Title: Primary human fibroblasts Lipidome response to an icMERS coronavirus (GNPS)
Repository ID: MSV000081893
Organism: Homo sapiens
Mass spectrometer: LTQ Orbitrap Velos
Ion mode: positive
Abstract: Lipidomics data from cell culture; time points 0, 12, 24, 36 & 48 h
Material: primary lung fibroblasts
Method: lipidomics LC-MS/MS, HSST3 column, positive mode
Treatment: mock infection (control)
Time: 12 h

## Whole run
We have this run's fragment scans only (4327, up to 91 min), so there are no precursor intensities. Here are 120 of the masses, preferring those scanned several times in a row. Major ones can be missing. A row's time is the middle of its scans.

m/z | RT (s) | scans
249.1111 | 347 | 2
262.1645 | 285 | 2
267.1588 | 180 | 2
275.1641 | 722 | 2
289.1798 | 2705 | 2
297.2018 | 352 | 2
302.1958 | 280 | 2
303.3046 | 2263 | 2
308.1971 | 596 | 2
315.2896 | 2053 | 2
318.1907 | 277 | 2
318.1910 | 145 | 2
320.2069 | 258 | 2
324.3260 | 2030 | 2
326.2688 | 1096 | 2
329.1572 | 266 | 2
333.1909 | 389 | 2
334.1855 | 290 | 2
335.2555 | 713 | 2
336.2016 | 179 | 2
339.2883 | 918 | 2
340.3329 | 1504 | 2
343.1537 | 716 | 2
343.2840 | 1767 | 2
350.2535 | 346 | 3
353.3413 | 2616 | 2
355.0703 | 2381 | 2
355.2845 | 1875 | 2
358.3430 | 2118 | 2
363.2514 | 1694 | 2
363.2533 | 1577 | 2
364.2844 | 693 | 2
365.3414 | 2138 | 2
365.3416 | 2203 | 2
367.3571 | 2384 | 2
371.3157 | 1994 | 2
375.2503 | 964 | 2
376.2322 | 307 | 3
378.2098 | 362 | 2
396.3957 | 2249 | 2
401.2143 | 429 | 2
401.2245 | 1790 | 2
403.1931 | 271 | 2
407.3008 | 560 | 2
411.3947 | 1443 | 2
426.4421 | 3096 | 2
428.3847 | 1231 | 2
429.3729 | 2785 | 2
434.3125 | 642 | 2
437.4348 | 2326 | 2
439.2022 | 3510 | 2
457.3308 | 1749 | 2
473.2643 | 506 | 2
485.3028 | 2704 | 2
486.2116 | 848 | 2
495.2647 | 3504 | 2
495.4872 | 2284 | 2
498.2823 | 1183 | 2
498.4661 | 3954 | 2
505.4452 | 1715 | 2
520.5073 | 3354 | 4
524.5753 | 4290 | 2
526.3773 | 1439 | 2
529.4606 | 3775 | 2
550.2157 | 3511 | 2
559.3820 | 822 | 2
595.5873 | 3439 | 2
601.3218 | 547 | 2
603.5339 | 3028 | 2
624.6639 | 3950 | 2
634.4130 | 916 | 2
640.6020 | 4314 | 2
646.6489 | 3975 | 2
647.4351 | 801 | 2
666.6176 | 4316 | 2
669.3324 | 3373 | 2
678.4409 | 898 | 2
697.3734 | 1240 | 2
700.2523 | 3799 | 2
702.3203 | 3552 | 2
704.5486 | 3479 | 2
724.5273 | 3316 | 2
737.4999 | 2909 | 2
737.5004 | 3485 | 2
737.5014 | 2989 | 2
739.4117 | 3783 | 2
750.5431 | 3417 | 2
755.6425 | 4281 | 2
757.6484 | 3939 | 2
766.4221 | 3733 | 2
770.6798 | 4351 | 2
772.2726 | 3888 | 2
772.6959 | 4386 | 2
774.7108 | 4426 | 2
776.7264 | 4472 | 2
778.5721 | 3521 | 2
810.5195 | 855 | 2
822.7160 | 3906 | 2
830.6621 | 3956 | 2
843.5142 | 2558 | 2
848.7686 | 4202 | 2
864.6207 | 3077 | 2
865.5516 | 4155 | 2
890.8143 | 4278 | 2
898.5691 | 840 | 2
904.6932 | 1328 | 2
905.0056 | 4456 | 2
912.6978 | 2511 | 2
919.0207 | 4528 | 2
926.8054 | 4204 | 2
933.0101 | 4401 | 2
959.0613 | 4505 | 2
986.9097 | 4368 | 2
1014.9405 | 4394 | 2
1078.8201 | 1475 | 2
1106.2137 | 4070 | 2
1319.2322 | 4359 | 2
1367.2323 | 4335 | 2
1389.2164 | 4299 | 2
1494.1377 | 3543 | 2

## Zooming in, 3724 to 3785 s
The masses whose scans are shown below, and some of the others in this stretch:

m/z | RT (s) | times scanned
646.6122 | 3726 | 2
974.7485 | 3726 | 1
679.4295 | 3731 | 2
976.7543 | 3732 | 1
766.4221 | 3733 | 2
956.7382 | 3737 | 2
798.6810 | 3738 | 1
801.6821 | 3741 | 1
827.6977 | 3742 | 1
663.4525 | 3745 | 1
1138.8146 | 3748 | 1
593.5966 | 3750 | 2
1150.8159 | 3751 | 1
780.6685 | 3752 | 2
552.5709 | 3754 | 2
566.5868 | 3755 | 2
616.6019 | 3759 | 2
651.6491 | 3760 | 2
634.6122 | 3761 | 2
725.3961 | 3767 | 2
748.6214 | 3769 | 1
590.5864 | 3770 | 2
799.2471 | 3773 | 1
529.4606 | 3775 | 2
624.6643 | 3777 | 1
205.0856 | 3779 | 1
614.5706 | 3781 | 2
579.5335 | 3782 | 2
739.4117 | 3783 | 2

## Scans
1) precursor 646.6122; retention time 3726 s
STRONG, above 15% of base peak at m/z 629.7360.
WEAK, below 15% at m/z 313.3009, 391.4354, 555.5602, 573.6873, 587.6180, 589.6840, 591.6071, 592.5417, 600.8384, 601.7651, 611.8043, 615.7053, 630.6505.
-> Best ion formula, uncertain: C42H80NO3+. A better scan would help confirm this. Some main peaks are unassigned, so the spectrum may be mixed.

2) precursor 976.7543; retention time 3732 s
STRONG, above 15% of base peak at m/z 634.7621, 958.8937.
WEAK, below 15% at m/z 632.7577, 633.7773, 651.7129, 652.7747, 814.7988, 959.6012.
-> Best ion formula, uncertain: C54H104NO13+. What was isolated is the M+2 isotope of that ion.

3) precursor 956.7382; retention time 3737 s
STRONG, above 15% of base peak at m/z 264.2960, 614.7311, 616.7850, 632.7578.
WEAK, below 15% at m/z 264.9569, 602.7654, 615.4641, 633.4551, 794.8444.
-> Composition C54H102NO12+; not identified further. A better scan would help confirm this. Some main peaks are unassigned, so the spectrum may be mixed.

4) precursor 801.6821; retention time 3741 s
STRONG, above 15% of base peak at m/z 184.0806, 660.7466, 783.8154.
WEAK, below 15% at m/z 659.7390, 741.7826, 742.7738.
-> Composition C46H94N2O6P+; not identified further. A better scan would help confirm this.

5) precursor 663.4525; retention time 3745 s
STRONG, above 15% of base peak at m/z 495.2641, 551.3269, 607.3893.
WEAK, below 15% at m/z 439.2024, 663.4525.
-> [M+H]+ of C42H63O4P; probably Tris(2,4-di-tert-butylphenyl)phosphate, CC(C)(C)c1ccc(OP(=O)(Oc2ccc(C(C)(C)C)cc2C(C)(C)C)Oc2ccc(C(C)(C)C)cc2C(C)(C)C)c(C(C)(C)C)c1 or a near isomer. (p = 0.75). Likely class: Organic phosphoric acids and derivatives.
Chance of each structure for C42H63O4P [M+H]+: Tris(2,4-di-tert-butylphenyl)phosphate, CC(C)(C)c1ccc(OP(=O)(Oc2ccc(C(C)(C)C)cc2C(C)(C)C)Oc2ccc(C(C)(C)C)cc2C(C)(C)C)c(C(C)(C)C)c1, p=0.40; tris(3,5-ditert-butylphenyl) phosphate, CC(C)(C)c1cc(OP(=O)(Oc2cc(C(C)(C)C)cc(C(C)(C)C)c2)Oc2cc(C(C)(C)C)cc(C(C)(C)C)c2)cc(C(C)(C)C)c1, p=0.04; not listed, p=0.56
Assigned peaks: m/z 439.2024 C26H32O4P+; m/z 495.2641 C30H40O4P+; m/z 551.3269 C34H48O4P+; m/z 607.3893 C38H56O4P+ loss of C4H8; m/z 663.4525 C42H64O4P+ (precursor)

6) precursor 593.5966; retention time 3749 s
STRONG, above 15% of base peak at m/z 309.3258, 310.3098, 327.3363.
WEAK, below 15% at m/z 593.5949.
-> Likely formula C38H76N2O2 ([M+H]+, ion C38H77N2O2+). (p = 0.99).
Chance of each structure for C38H76N2O2 [M+H]+: CCCCCCCCCCCCCCCCCC(=O)NCCNC(=O)CCCCCCCCCCCCCCCCC, p=0.55; not listed, p=0.45
Assigned peaks: m/z 309.3258 C20H41N2+; m/z 310.3098 C20H40NO+; m/z 327.3363 C20H43N2O+; m/z 593.5949 C38H77N2O2+ (precursor)

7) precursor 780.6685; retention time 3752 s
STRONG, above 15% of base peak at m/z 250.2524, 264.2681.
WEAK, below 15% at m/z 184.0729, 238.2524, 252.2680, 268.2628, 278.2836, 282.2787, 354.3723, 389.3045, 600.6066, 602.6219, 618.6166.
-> Likely formula C47H91NO8 ([M+H-H2O]+, ion C47H90NO7+). (p = 0.98).
Assigned peaks: m/z 238.2524 C16H32N+; m/z 250.2524 C17H32N+; m/z 252.2680 C17H34N+; m/z 264.2681 C18H34N+; m/z 268.2628 C17H34NO+; m/z 282.2787 C18H36NO+; m/z 389.3045 C25H41O3+; m/z 602.6219 C41H80NO+

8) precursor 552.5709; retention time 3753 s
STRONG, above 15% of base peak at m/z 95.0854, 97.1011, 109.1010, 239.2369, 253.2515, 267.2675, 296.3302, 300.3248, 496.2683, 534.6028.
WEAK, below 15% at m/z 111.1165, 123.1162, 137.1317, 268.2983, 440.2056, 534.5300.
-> By mass alone: 137.1317 C10H17+, 123.1162 C9H15+, 111.1165 C8H15+, 109.1010 C8H13+, 97.1011 C7H13+, 95.0854 C7H11+.

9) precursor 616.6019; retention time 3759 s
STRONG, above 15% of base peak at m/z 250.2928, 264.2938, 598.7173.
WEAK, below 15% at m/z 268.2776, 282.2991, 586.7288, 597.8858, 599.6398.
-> Composition C41H78NO2+; not identified further. A better scan would help confirm this. Some main peaks are unassigned, so the spectrum may be mixed.

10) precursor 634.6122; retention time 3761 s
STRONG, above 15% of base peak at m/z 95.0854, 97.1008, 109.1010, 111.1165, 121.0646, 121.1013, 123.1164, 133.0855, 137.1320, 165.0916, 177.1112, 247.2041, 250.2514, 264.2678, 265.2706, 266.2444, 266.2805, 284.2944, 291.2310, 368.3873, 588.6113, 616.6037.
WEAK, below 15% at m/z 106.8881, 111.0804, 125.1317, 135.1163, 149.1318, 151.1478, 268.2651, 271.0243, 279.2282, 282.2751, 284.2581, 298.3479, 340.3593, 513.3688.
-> Likely formula C41H79NO3 ([M+H]+, ion C41H80NO3+). (p = 0.88).
Assigned peaks: m/z 95.0854 C7H11+; m/z 97.1008 C7H13+; m/z 109.1010 C8H13+; m/z 111.0804 C7H11O+; m/z 111.1165 C8H15+; m/z 121.0646 C8H9O+; m/z 121.1013 C9H13+; m/z 123.1164 C9H15+; m/z 125.1317 C9H17+; m/z 135.1163 C10H15+; m/z 137.1320 C10H17+; m/z 149.1318 C11H17+; m/z 151.1478 C11H19+; m/z 165.0916 C10H13O2+; m/z 247.2041 C17H27O+; m/z 250.2514 C17H32N+; m/z 264.2678 C18H34N+; m/z 284.2581 C17H34NO2+; m/z 284.2944 C18H38NO+; m/z 291.2310 C19H31O2+; m/z 298.3479 C20H44N+; m/z 368.3873 C24H50NO+; m/z 616.6037 C41H78NO2+ loss of H2O

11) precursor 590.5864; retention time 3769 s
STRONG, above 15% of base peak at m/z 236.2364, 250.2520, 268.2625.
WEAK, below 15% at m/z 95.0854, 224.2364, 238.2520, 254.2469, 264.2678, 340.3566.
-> Composition C39H76NO2+; not identified further. (p = 0.99).
Assigned peaks: m/z 224.2364 C15H30N+; m/z 236.2364 C16H30N+; m/z 238.2520 C16H32N+; m/z 250.2520 C17H32N+; m/z 254.2469 C16H32NO+; m/z 264.2678 C18H34N+; m/z 268.2625 C17H34NO+

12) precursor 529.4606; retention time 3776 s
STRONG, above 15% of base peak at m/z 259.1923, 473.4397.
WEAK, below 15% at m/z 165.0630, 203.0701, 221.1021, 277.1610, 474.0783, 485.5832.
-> Composition C35H61O3+; not identified further. A better scan would help confirm this. Some main peaks are unassigned, so the spectrum may be mixed.

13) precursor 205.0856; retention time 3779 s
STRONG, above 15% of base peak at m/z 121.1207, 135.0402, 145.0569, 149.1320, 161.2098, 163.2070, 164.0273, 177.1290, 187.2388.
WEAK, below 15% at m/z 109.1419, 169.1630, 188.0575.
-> Composition C12H13O3+; not identified further. A better scan would help confirm this. Some main peaks are unassigned, so the spectrum may be mixed.

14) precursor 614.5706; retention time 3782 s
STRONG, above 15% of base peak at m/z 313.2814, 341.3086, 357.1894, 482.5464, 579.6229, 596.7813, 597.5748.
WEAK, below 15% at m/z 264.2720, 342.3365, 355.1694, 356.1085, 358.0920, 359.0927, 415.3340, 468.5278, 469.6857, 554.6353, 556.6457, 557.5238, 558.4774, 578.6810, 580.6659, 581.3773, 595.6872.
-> Best ion formula, uncertain: C37H76NO5+. Some main peaks are unassigned, so the spectrum may be mixed.

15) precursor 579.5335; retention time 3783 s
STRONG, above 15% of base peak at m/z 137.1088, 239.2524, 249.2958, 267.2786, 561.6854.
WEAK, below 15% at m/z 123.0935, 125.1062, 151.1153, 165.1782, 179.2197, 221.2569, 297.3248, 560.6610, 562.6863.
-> Composition C37H71O4+; not identified further. A better scan would help confirm this.

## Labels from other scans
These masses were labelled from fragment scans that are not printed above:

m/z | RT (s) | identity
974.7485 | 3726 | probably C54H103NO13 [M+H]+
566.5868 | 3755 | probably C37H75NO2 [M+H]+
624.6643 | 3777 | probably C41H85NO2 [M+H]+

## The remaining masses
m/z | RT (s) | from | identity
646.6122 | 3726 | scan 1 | tentatively C42H80NO3+ (the spectrum may be mixed)
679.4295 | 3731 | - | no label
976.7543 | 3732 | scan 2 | perhaps an isotope peak of C54H104NO13+
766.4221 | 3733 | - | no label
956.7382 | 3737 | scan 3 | probably C54H102NO12+ (the spectrum may be mixed)
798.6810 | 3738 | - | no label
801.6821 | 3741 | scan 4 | probably C46H94N2O6P+
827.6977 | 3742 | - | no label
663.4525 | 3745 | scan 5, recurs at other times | likely Tris(2,4-di-tert-butylphenyl)phosphate or an isomer, C42H63O4P [M+H]+, usually a lab contaminant (perhaps background, or a peak's tail)
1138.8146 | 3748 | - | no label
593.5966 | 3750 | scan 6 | probably C38H76N2O2 [M+H]+
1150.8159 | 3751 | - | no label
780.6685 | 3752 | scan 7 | probably C47H91NO8 [M+H-H2O]+
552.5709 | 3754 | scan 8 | no label
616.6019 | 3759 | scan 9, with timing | probably [M+H-H2O]+ of the molecule that gives 634.6122 (C41H79NO3)
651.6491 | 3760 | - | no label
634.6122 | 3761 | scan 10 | probably C41H79NO3 [M+H]+
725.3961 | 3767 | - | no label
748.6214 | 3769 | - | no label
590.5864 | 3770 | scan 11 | C39H76NO2+
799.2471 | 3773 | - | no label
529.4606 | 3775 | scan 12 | probably C35H61O3+ (the spectrum may be mixed)
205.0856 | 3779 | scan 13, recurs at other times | probably C12H13O3+ (the spectrum may be mixed) (perhaps background, or a peak's tail)
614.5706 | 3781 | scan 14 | tentatively C37H76NO5+ (the spectrum may be mixed)
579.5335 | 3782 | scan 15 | probably C37H71O4+
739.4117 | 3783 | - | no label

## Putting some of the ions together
- At 3761 s, 2 masses probably come from one molecule, C41H79NO3: 634.6122 [M+H]+ and 616.6019 [M+H-H2O]+.